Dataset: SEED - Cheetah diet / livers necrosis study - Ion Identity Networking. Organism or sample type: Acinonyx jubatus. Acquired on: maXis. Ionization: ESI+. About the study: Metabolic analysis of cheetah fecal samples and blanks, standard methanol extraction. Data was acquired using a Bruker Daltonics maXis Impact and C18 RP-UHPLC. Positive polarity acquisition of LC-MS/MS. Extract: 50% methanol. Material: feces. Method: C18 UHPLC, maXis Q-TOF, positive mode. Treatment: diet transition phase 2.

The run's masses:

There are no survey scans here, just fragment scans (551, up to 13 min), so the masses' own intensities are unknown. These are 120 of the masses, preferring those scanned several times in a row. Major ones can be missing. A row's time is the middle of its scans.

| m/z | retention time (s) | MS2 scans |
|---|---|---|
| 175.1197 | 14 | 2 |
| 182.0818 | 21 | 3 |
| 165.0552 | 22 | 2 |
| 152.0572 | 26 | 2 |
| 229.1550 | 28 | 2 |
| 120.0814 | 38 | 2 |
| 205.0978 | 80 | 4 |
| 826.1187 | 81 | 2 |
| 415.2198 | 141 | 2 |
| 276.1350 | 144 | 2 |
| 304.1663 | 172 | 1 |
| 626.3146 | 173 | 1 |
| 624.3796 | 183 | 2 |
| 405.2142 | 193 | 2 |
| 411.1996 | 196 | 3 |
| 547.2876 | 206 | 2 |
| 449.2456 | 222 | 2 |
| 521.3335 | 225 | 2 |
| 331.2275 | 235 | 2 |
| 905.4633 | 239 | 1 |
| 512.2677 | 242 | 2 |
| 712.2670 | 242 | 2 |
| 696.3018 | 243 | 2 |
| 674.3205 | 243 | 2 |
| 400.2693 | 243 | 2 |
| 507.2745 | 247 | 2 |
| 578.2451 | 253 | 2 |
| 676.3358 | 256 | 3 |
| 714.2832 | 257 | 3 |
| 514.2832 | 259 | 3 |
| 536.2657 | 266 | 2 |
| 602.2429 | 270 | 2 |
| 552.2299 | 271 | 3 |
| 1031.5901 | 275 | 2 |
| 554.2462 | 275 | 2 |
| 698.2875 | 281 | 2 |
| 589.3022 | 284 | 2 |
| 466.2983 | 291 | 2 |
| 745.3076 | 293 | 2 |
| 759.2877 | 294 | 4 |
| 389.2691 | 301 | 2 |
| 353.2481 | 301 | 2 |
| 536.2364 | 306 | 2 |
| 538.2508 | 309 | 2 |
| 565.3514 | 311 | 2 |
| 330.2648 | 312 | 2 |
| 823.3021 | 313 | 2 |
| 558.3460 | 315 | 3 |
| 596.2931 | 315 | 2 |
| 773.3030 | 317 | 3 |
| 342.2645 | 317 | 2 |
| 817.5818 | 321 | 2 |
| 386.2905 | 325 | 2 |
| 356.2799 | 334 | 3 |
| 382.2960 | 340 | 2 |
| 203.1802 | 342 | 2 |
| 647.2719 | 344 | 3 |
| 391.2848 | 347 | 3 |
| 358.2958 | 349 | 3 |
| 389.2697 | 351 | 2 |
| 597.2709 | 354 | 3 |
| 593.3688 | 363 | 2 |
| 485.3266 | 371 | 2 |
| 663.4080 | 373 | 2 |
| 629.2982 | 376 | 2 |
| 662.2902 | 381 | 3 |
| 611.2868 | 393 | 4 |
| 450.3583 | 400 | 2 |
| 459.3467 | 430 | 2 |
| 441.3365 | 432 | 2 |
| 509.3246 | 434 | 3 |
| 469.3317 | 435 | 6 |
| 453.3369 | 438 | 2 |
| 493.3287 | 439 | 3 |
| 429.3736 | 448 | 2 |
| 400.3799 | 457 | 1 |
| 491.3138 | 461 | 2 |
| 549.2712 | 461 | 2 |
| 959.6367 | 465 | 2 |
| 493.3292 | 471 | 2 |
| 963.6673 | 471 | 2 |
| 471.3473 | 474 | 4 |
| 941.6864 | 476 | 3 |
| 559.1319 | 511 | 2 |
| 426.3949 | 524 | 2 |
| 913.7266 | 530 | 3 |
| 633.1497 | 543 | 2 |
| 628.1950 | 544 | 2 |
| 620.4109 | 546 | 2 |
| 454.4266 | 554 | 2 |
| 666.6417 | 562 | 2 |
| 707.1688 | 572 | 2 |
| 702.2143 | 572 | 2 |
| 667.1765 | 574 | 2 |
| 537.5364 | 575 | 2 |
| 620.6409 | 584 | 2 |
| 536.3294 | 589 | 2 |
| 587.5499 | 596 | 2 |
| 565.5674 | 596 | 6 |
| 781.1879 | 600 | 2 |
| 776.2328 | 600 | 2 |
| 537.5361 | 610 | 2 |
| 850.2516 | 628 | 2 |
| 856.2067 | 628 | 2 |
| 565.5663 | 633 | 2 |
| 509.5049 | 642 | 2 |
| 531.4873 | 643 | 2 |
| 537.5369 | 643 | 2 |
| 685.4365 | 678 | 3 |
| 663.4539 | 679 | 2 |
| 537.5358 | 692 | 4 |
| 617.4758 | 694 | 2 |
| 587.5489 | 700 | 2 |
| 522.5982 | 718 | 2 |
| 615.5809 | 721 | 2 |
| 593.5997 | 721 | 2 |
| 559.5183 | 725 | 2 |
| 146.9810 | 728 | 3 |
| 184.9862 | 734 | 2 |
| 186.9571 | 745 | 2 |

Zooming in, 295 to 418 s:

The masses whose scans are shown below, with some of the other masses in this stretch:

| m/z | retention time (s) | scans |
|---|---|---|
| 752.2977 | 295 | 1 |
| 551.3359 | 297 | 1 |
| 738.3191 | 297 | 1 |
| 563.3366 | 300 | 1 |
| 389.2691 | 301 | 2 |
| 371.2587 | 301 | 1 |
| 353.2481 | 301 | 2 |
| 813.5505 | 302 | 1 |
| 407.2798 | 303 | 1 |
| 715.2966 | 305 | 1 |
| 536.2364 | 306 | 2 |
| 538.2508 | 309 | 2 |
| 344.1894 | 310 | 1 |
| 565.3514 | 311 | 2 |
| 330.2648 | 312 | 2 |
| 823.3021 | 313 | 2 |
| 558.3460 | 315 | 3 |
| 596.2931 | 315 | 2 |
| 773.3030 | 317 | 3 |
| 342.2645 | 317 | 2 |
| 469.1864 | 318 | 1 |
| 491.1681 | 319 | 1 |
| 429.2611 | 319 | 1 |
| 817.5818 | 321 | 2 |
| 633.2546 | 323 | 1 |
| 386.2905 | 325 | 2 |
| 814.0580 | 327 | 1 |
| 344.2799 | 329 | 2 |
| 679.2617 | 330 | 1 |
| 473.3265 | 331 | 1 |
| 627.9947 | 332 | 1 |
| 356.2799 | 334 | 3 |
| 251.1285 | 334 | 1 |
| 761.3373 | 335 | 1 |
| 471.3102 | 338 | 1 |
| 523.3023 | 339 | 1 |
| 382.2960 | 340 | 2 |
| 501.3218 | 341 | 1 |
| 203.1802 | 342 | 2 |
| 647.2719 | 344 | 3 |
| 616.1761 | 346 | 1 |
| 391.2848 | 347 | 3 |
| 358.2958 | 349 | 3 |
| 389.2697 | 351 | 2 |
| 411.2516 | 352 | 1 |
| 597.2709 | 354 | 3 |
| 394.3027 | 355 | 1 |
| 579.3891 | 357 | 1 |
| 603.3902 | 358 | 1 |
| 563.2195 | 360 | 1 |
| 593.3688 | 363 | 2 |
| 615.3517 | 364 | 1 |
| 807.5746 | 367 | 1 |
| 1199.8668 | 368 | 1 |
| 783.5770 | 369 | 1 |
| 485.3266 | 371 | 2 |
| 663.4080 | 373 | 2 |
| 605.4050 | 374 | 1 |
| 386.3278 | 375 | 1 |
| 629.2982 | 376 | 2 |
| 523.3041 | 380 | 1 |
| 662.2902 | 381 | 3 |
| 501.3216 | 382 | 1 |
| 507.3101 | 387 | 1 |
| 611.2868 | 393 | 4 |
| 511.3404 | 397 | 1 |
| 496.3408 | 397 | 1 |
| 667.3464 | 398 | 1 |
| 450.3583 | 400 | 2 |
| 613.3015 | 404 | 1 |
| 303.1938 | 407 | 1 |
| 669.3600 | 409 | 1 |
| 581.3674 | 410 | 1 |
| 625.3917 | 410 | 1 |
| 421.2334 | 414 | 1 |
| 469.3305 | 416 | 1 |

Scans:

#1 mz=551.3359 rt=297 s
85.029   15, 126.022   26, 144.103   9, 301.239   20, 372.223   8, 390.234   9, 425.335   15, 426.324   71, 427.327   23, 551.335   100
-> Ion C26H51N2O8S+, likely [M+H]+ of C26H50N2O8S; structure open.
Peak formulas, by exact mass: 551.335: precursor; 426.324: C24H44NO5+ (C2H7NO3S lost); 390.234: C19H36NO5S+ (C7H15NO3 lost); 372.223: C19H34NO4S+ (C7H17NO4 lost); 301.239: C17H33O4+; 144.103: C7H14NO2+; 126.022: C2H8NO3S+; 85.029: C4H5O2+
Chance of each structure for C26H50N2O8S [M+H]+: C[N+](C)(C)CC(CC(=O)[O-])OC(=O)CCCCCCCCCCCCCCCC(=O)NCCS(=O)(=O)O (in silico): 0.20; something else: 0.80

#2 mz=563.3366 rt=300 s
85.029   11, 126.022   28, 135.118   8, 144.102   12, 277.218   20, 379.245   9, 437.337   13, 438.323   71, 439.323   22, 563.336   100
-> Ion C27H51N2O8S+, likely [M+H]+ of C27H50N2O8S; structure open.
Peak formulas, by exact mass: 563.336: precursor; 438.323: C25H44NO5+ (C2H7NO3S lost); 437.337: C25H45N2O4+ (C2H6O4S lost); 379.245: C17H35N2O7+ (C10H16OS lost); 277.218: C18H29O2+; 144.102: C7H14NO2+; 135.118: C10H15+; 126.022: C2H8NO3S+; 85.029: C4H5O2+
Chance of each structure for C27H50N2O8S [M+H]+: C[N+](C)(C)CC(CC(=O)[O-])OC(=O)CCCCCCCC=CCCCCCCCC(=O)NCCS(=O)(=O)O (in silico): 0.18; something else: 0.82

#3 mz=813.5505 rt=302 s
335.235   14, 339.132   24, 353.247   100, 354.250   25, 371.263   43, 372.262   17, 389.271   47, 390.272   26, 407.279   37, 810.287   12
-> Ion formula C48H77O10+; adduct and structure open.
Peak formulas, by exact mass: 407.279: C24H39O5+; 389.271: C24H37O4+; 353.247: C24H33O2+; 339.132: C13H23O10+

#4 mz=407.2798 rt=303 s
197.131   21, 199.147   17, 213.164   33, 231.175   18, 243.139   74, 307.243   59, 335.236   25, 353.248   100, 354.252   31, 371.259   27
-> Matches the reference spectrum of 3-alpha-7-beta-12-keto. Formula C24H38O5, ion [M+H]+, structure CC(CCC(=O)O)C1CCC2C3C(O)CC4CC(O)CCC4(C)C3CC(=O)C12C. Regioisomers cannot be ruled out by MS2.
Peak formulas, by exact mass: 371.259: C24H35O3+ (2 H2O lost); 353.248: C24H33O2+ (3 H2O lost); 335.236: C24H31O+; 307.243: C23H31+; 231.175: C16H23O+ (C8H16O4 lost); 213.164: C16H21+ (C8H18O5 lost)

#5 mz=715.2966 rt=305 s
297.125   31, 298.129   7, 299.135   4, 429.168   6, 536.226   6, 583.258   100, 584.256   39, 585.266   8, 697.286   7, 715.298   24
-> Ion C38H43N4O10+, likely [M+H]+ of C38H42N4O10; structure open. Likely class: Tetrapyrroles and derivatives.
Peak formulas, by exact mass: 715.298: precursor; 697.286: C38H41N4O9+ (H2O lost); 584.256: C37H34N3O4+; 583.258: C33H35N4O6+ (C5H8O4 lost); 429.168: C22H25N2O7+; 297.125: C17H17N2O3+

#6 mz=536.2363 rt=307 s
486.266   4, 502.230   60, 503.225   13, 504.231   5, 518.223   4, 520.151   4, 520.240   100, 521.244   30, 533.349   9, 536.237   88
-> Tentative formulas, best first: C30H32F2N3O4+, score 0.22.

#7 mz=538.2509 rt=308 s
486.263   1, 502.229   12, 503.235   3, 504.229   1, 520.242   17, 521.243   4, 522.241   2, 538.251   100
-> Tentative formulas, best first: C30H34F2N3O4+, score 0.19. Precursor loses H2O to 520.242, 2 H2O to 502.229.

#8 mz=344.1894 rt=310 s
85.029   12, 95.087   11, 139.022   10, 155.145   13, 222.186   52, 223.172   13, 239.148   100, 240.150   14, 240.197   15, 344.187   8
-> Best ion formula, uncertain: C17H30NO4S+.
Peak formulas, by exact mass: 344.187: precursor; 240.197: C14H26NO2+ (C3H4O2S lost); 239.148: C14H23OS+ (C3H7NO3 lost); 222.186: C14H24NO+ (C3H6O3S lost); 155.145: C10H19O+ (C7H11NO3S lost); 139.022: C7H7OS+; 95.087: C7H11+; 85.029: C4H5O2+

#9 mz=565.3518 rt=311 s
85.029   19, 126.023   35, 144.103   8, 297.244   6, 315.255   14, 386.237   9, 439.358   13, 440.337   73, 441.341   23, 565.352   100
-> Ion C27H53N2O8S+, likely [M+H]+ of C27H52N2O8S; structure open.
Peak formulas, by exact mass: 565.352: precursor; 440.337: C25H46NO5+ (C2H7NO3S lost); 386.237: C20H36NO4S+ (C7H17NO4 lost); 315.255: C18H35O4+; 297.244: C18H33O3+; 144.103: C7H14NO2+; 126.023: C2H8NO3S+; 85.029: C4H5O2+
Chance of each structure for C27H52N2O8S [M+H]+: C[N+](C)(C)CC(CC(=O)[O-])OC(=O)CCCCCCCCCCCCCCCCC(=O)NCCS(=O)(=O)O (in silico): 0.22; something else: 0.78

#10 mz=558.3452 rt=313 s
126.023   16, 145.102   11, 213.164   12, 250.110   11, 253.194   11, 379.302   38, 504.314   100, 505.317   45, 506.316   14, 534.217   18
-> Ion C29H52NO7S+, likely [M+H]+ of C29H51NO7S; structure open.
Peak formulas, by exact mass: 504.314: C29H46NO4S+ (3 H2O lost); 379.302: C27H39O+; 250.110: C13H16NO4+; 213.164: C16H21+; 145.102: C11H13+; 126.023: C2H8NO3S+
Chance of each structure for C29H51NO7S [M+H]+: CC(CCCC(C)C1CCC2C3C(O)CC4CC(O)CCC4(C)C3CC(O)C12C)C(=O)NCCS(=O)(=O)O: 0.44; something else: 0.56

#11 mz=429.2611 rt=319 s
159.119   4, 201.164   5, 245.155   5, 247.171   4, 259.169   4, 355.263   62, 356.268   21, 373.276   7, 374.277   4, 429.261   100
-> [M+Na]+ of C24H38O5; a weak lead is 3-Dehydrocholic acid, CC(CCC(=O)O)C1CCC2C3C(O)CC4CC(=O)CCC4(C)C3CC(O)C12C or something close to it. A better scan would help confirm this.
Peak formulas, by exact mass: 429.261: precursor; 355.263: C22H36NaO2+ (C2H2O3 lost); 259.169: C15H24NaO2+ (C9H14O3 lost); 247.171: C16H23O2+ (C8H15NaO3 lost); 245.155: C16H21O2+ (C8H17NaO3 lost); 201.164: C15H21+
Chance of each structure for C24H38O5 [M+Na]+: 3-Dehydrocholic acid, CC(CCC(=O)O)C1CCC2C3C(O)CC4CC(=O)CCC4(C)C3CC(O)C12C: 0.29; CC(CCC(=O)O)C1CCC2C3CCC4CC(O)CC(=O)C4(C)C3CC(O)C12C: 0.03; something else: 0.68

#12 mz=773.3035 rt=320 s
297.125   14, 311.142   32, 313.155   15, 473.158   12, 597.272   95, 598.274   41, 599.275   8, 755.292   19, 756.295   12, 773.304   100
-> Best ion formula, uncertain: C40H45N4O12+.
Peak formulas, by exact mass: 773.304: precursor; 755.292: C40H43N4O11+ (H2O lost); 473.158: C23H25N2O9+; 313.155: C18H21N2O3+; 311.142: C18H19N2O3+; 297.125: C17H17N2O3+

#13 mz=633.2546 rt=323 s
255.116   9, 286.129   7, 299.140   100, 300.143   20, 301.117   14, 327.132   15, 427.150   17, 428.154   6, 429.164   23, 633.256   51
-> Best ion formula, uncertain: C33H37N4O9+.
Peak formulas, by exact mass: 633.256: precursor; 429.164: C17H25N4O9+; 427.150: C22H23N2O7+; 301.117: C13H19NO7+•; 299.140: C17H19N2O3+; 286.129: C13H20NO6+

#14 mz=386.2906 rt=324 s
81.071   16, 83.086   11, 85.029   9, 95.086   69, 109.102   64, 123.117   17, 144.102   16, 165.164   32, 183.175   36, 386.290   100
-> Ion C21H40NO5+, likely [M+H]+ of C21H39NO5; structure open.
Peak formulas, by exact mass: 386.290: precursor; 183.175: C12H23O+; 165.164: C12H21+; 144.102: C7H14NO2+; 123.117: C9H15+; 109.102: C8H13+; 95.086: C7H11+; 85.029: C4H5O2+; 83.086: C6H11+; 81.071: C6H9+

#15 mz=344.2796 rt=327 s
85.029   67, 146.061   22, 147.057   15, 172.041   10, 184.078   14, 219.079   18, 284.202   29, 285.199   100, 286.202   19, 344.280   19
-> Best ion formula, uncertain: C19H38NO4+. Much of the strong signal is not assigned to this ion.

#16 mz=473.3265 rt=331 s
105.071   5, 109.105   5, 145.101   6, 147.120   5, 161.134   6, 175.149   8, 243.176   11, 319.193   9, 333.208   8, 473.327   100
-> Ion formula C29H45O5+; adduct and structure open.
Peak formulas, by exact mass: 473.327: precursor; 333.208: C20H29O4+ (C9H16O lost); 319.193: C19H27O4+ (C10H18O lost); 243.176: C17H23O+; 175.149: C13H19+; 145.101: C11H13+; 105.071: C8H9+

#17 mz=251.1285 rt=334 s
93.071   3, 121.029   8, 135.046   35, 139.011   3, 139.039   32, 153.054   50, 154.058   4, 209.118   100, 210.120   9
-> Ion C14H19O4+, likely [M+H]+ of C14H18O4; structure open.
Peak formulas, by exact mass: 209.118: C12H17O3+ (C2H2O lost); 153.054: C8H9O3+ (C6H10O lost); 139.039: C7H7O3+ (C7H12O lost); 135.046: C8H7O2+ (C6H12O2 lost); 121.029: C7H5O2+ (C7H14O2 lost)

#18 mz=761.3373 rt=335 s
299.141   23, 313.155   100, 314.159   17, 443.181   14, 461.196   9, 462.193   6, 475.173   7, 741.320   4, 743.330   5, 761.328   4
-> Ion C40H49N4O11+, likely [M+H]+ of C40H48N4O11; structure open.
Peak formulas, by exact mass: 743.330: C40H47N4O10+ (H2O lost); 475.173: C23H27N2O9+; 462.193: C27H28NO6+; 313.155: C18H21N2O3+; 299.141: C17H19N2O3+

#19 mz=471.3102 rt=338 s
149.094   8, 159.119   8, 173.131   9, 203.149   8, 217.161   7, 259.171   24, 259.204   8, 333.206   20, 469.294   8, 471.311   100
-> Best ion formula, uncertain: C29H43O5+.

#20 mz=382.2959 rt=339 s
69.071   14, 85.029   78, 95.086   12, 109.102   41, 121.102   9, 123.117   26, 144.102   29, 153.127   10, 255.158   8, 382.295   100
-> [M+H]+ of CAR 15:2, C22H39NO4 (rule-based lipid annotation).
Peak formulas, by exact mass: 382.295: precursor; 153.127: C10H17O+; 144.102: C7H14NO2+; 123.117: C9H15+; 121.102: C9H13+; 109.102: C8H13+; 95.086: C7H11+; 85.029: C4H5O2+; 69.071: C5H9+

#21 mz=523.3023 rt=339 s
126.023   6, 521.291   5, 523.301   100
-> Ion formula C30H44NaO6+; adduct and structure open. Another ion of the same compound would help confirm this.

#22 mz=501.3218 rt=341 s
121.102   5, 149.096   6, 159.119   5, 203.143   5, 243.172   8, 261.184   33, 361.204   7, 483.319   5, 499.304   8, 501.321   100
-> Ion formula C30H45O6+; adduct and structure open.

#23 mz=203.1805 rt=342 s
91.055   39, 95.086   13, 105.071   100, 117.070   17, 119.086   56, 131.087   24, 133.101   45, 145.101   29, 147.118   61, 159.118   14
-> Ion formula C15H23+; adduct and structure open.
Peak formulas, by exact mass: 159.118: C12H15+ (C3H8 lost); 147.118: C11H15+ (C4H8 lost); 145.101: C11H13+ (C4H10 lost); 133.101: C10H13+ (C5H10 lost); 131.087: C10H11+ (C5H12 lost); 119.086: C9H11+ (C6H12 lost); 117.070: C9H9+ (C6H14 lost); 105.071: C8H9+ (C7H14 lost); 95.086: C7H11+ (C8H12 lost); 91.055: C7H7+ (C8H16 lost)

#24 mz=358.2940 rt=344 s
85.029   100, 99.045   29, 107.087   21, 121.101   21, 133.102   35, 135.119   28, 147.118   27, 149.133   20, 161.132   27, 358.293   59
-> Tentative formulas, best first: C20H40NO4+, score 0.21. Fragments with one fitting formula: 149.133 C11H17+, 147.118 C11H15+, 133.102 C10H13+, 99.045 C5H7O2+, 85.029 C4H5O2+.

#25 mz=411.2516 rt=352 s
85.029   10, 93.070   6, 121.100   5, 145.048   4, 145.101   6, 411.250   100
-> Best ion formula, uncertain: C24H36NaO4+.
Peak formulas, by exact mass: 411.250: precursor; 145.101: C11H13+; 145.048: C4H10NaO4+; 93.070: C7H9+; 85.029: C4H5O2+
Chance of each structure for C24H36O4 [M+Na]+: C=C1CC2C3OC4C(C)CC(C)CCCC2(CC1C)OC(=O)C3(C)C(=O)C4C: 0.11; something else: 0.89

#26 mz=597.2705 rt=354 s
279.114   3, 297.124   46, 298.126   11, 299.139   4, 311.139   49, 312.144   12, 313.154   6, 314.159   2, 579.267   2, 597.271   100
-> Ion C34H37N4O6+, likely [M+H]+ of C34H36N4O6; structure open.
Peak formulas, by exact mass: 597.271: precursor; 313.154: C15H23NO6+•; 311.139: C18H19N2O3+; 299.139: C17H19N2O3+; 297.124: C17H17N2O3+; 279.114: C17H15N2O2+
Chance of each structure for C34H36N4O6 [M+H]+: C=CC1=C(C)C(C=c2[nH]c(=Cc3[nH]c(C=C4NC(=O)C(C)=C4C=C)c(C)c3CCC(=O)O)c(CCC(=O)OC)c2C)=NC1=O (in silico): 0.05; C=CC1=C(C)C(C=c2[nH]c(=Cc3[nH]c(C=C4NC(=O)C(C)=C4C=C)c(C)c3CCC(=O)OC)c(CCC(=O)O)c2C)=NC1=O (in silico): 0.05; something else: 0.90

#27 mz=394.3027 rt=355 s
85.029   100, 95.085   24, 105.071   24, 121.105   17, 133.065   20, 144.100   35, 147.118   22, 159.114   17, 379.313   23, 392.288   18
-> Fragments with one fitting formula: 147.118 C11H15+, 105.071 C8H9+, 95.085 C7H11+, 85.029 C4H5O2+.

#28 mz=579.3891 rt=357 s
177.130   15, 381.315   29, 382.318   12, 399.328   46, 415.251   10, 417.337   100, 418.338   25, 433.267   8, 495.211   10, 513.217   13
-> Precursor loses C6H10O5 to 417.337, C6H12O6 to 399.328.

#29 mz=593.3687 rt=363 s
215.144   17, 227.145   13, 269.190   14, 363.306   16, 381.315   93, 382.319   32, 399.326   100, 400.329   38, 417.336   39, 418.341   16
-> Ion C33H53O9+, likely [M+H]+ of C33H52O9; structure open.
Peak formulas, by exact mass: 417.336: C27H45O3+ (C6H8O6 lost); 399.326: C27H43O2+ (C6H10O7 lost); 381.315: C27H41O+; 363.306: C27H39+; 269.190: C19H25O+; 227.145: C16H19O+; 215.144: C15H19O+

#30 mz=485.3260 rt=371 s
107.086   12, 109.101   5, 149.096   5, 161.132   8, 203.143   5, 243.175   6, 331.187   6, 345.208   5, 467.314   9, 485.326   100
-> Best ion formula, uncertain: C30H45O5+.
Peak formulas, by exact mass: 485.326: precursor; 345.208: C21H29O4+ (C9H16O lost); 243.175: C17H23O+; 203.143: C14H19O+; 161.132: C12H17+; 149.096: C10H13O+; 109.101: C8H13+; 107.086: C8H11+

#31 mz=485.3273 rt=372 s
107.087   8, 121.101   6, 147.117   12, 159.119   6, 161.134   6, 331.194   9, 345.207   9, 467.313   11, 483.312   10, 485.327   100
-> Ion formula C30H45O5+; adduct and structure open.

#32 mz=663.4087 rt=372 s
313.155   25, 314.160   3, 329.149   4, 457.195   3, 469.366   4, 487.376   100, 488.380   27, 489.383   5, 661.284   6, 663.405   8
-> Ion C35H60NaO10+, likely [M+Na]+ of C35H60O10; structure open.
Peak formulas, by exact mass: 663.405: precursor; 487.376: C29H52NaO4+ (C6H8O6 lost); 469.366: C29H50NaO3+ (C6H10O7 lost)

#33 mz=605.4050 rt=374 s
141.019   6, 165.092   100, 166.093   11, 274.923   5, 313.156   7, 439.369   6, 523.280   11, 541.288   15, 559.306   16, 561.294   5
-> Best ion formula, uncertain: C35H57O8+.
Peak formulas, by exact mass: 165.092: C10H13O2+; 141.019: C6H5O4+

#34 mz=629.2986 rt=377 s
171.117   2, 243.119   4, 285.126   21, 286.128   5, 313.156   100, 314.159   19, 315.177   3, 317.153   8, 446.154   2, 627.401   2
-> Best ion formula, uncertain: C35H41N4O7+.
Peak formulas, by exact mass: 313.156: C18H21N2O3+; 285.126: C16H17N2O3+

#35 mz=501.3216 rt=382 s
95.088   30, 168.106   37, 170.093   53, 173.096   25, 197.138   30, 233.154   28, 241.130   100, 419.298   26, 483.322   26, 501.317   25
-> Best ion formula, uncertain: C30H45O6+.

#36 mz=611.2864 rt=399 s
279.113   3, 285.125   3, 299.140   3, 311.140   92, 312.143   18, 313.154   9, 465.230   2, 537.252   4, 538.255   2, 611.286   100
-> Ion C35H39N4O6+, likely [M+H]+ of C35H38N4O6; structure open.
Peak formulas, by exact mass: 611.286: precursor; 313.154: C15H23NO6+•; 311.140: C18H19N2O3+

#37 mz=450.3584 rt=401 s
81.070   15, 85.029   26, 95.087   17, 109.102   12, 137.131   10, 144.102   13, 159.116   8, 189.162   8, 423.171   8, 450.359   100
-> Ion formula C27H48NO4+; adduct and structure open. A better scan would help confirm this.
Peak formulas, by exact mass: 450.359: precursor; 144.102: C7H14NO2+; 109.102: C8H13+; 85.029: C4H5O2+; 81.070: C6H9+

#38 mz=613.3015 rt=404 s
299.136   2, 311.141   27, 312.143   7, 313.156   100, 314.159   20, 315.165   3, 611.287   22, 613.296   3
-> Ion C35H41N4O6+, likely [M+H]+ of C35H40N4O6; structure open. Likely class: Tetrapyrroles and derivatives.
Peak formulas, by exact mass: 313.156: C18H21N2O3+; 311.141: C18H19N2O3+
Chance of each structure for C35H40N4O6 [M+H]+: C=CC1=C(C)C(=Cc2[nH]c(Cc3[nH]c(C=C4NC(=O)C(C)=C4C=C)c(C)c3CCC(=O)OC)c(CCC(=O)OC)c2C)NC1=O: 0.35; C=CC1=C(C)C(=O)NC1=Cc1[nH]c(Cc2[nH]c(C=C3NC(=O)C(C)=C3C=C)c(C)c2CCC(=O)OC)c(CCC(=O)OC)c1C: 0.16; C=CC1=C(C)C(=Cc2[nH]c(Cc3[nH]c(C=C4NC(=O)C(C=C)=C4C)c(C)c3CCC(=O)OC)c(CCC(=O)OC)c2C)NC1=O: 0.08; C=CC1=C(C)C(=O)NC1=Cc1[nH]c(Cc2[nH]c(C=C3NC(=O)C(C)=C3C=C)c(C)c2CC(C)C(=O)O)c(CC(C)C(=O)O)c1C: 0.07; C=CC1=C(C)C(=Cc2[nH]c(Cc3[nH]c(C=C4NC(=O)C(C=C)=C4C)c(C)c3C(C)CC(=O)O)c(C(C)CC(=O)O)c2C)NC1=O: 0.05; something else: 0.29

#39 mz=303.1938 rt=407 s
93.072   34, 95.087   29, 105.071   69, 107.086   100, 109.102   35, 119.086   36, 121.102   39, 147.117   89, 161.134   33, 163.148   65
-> Best ion formula, uncertain: C17H28NaO3+.
Peak formulas, by exact mass: 163.148: C12H19+ (C5H9NaO3 lost); 161.134: C12H17+ (C5H11NaO3 lost); 147.117: C11H15+ (C6H13NaO3 lost); 121.102: C9H13+ (C8H15NaO3 lost); 119.086: C9H11+ (C8H17NaO3 lost); 109.102: C8H13+ (C9H15NaO3 lost); 107.086: C8H11+ (C9H17NaO3 lost); 105.071: C8H9+ (C9H19NaO3 lost); 95.087: C7H11+

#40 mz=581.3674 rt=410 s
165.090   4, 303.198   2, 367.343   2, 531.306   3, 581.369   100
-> Best ion formula, uncertain: C30H54NaO9+. Another ion of the same compound would help confirm this.

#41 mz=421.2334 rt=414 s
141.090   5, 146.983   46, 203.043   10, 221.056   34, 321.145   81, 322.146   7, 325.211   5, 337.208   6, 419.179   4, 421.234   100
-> Ion C18H39NaO7P+, likely [M+Na]+ of C18H39O7P; structure open.
Peak formulas, by exact mass: 421.234: precursor; 321.145: C12H27NaO6P+ (C6H12O lost); 221.056: C6H15NaO5P+; 146.983: C2H5NaO4P+; 141.090: C6H14NaO2+
Chance of each structure for C18H39O7P [M+Na]+: Tri(butoxyethyl)phosphate, CCCCOCCOP(=O)(OCCOCCCC)OCCOCCCC: 0.17; something else: 0.83

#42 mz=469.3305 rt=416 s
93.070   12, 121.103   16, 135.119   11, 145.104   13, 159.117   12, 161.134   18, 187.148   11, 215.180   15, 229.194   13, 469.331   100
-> Ion formula C30H45O4+; adduct and structure open.

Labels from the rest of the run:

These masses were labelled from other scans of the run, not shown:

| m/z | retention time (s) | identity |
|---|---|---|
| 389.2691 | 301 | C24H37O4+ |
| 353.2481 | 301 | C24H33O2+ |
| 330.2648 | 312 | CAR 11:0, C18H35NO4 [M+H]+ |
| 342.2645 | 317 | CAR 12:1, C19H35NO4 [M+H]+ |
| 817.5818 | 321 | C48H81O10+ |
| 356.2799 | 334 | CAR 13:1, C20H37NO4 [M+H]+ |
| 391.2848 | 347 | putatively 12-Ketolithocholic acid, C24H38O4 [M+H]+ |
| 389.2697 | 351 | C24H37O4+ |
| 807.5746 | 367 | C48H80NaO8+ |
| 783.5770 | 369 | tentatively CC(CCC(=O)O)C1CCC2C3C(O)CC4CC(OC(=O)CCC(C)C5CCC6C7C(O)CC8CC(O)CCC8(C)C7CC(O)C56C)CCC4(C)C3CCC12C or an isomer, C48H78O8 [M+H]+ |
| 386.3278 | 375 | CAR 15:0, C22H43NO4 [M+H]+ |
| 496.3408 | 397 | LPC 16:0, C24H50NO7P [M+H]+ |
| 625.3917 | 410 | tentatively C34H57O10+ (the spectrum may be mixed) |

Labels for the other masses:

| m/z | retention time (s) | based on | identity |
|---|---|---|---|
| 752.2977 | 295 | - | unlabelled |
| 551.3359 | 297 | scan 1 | probably C26H50N2O8S [M+H]+ |
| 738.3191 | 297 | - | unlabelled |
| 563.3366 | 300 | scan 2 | probably C27H50N2O8S [M+H]+ |
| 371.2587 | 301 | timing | probably [M+H-2H2O]+ of the molecule that gives 407.2798 (putatively 3-alpha-7-beta-12-keto) |
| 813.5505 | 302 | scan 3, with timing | probably [2M+H]+ of the molecule that gives 407.2798 (putatively 3-alpha-7-beta-12-keto) |
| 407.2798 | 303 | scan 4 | putatively 3-alpha-7-beta-12-keto, C24H38O5 [M+H]+ |
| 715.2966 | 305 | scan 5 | probably C38H42N4O10 [M+H]+ |
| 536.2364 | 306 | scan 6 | unlabelled |
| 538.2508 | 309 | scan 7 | unlabelled |
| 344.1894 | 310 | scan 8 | tentatively C17H30NO4S+ |
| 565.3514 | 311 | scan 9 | probably C27H52N2O8S [M+H]+ |
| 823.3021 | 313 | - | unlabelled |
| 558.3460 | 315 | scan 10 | probably C29H51NO7S [M+H]+ |
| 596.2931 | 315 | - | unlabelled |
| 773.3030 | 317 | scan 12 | tentatively C40H45N4O12+ |
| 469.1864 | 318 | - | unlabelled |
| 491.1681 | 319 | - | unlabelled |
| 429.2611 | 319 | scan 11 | tentatively 3-Dehydrocholic acid or an isomer, C24H38O5 [M+Na]+ |
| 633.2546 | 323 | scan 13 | tentatively C33H37N4O9+ |
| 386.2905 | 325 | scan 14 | probably C21H39NO5 [M+H]+ |
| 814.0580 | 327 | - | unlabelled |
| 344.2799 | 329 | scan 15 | tentatively C19H38NO4+ (the spectrum may be mixed) |
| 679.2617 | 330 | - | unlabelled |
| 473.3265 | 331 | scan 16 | C29H45O5+ |
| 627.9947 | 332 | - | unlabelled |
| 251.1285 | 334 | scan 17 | probably C14H18O4 [M+H]+ |
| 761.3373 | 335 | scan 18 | probably C40H48N4O11 [M+H]+ |
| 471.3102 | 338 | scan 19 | tentatively C29H43O5+ |
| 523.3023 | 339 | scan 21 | probably C30H44NaO6+ |
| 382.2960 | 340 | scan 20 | CAR 15:2, C22H39NO4 [M+H]+ |
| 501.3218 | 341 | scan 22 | probably C30H45O6+ |
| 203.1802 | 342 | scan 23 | C15H23+ |
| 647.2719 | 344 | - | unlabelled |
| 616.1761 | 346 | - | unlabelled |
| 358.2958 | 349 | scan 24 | unlabelled |
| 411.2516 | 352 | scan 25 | tentatively C24H36NaO4+ |
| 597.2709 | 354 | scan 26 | probably C34H36N4O6 [M+H]+ |
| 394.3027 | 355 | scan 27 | unlabelled |
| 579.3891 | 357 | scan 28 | unlabelled |
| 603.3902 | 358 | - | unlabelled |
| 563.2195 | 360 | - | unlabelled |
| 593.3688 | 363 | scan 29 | probably C33H52O9 [M+H]+ |
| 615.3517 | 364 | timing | probably [M+Na]+ of the molecule that gives 593.3688 (C33H52O9) |
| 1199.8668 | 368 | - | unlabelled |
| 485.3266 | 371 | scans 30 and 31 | tentatively C30H45O5+ |
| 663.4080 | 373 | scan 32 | probably C35H60O10 [M+Na]+ |
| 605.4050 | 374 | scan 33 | tentatively C35H57O8+ |
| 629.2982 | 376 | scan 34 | tentatively C35H41N4O7+ |
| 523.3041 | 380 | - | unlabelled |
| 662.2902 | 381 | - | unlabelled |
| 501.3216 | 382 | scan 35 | tentatively C30H45O6+ |
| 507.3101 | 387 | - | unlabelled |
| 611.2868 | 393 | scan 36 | probably C35H38N4O6 [M+H]+ |
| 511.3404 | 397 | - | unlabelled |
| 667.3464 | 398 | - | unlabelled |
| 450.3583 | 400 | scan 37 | probably C27H48NO4+ |
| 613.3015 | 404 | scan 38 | probably C35H40N4O6 [M+H]+ |
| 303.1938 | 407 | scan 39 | tentatively C17H28NaO3+ |
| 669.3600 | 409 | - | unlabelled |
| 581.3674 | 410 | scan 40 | tentatively C30H54NaO9+ |
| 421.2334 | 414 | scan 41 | probably C18H39O7P [M+Na]+ |
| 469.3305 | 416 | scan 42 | probably C30H45O4+ |

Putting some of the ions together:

- At 303 s, 3 masses probably come from one molecule, putatively 3-alpha-7-beta-12-keto (C24H38O5): 407.2798 [M+H]+, 371.2587 [M+H-2H2O]+ and 813.5505 [2M+H]+.
- At 363 s, 2 masses probably come from one molecule, C33H52O9: 593.3688 [M+H]+ and 615.3517 [M+Na]+.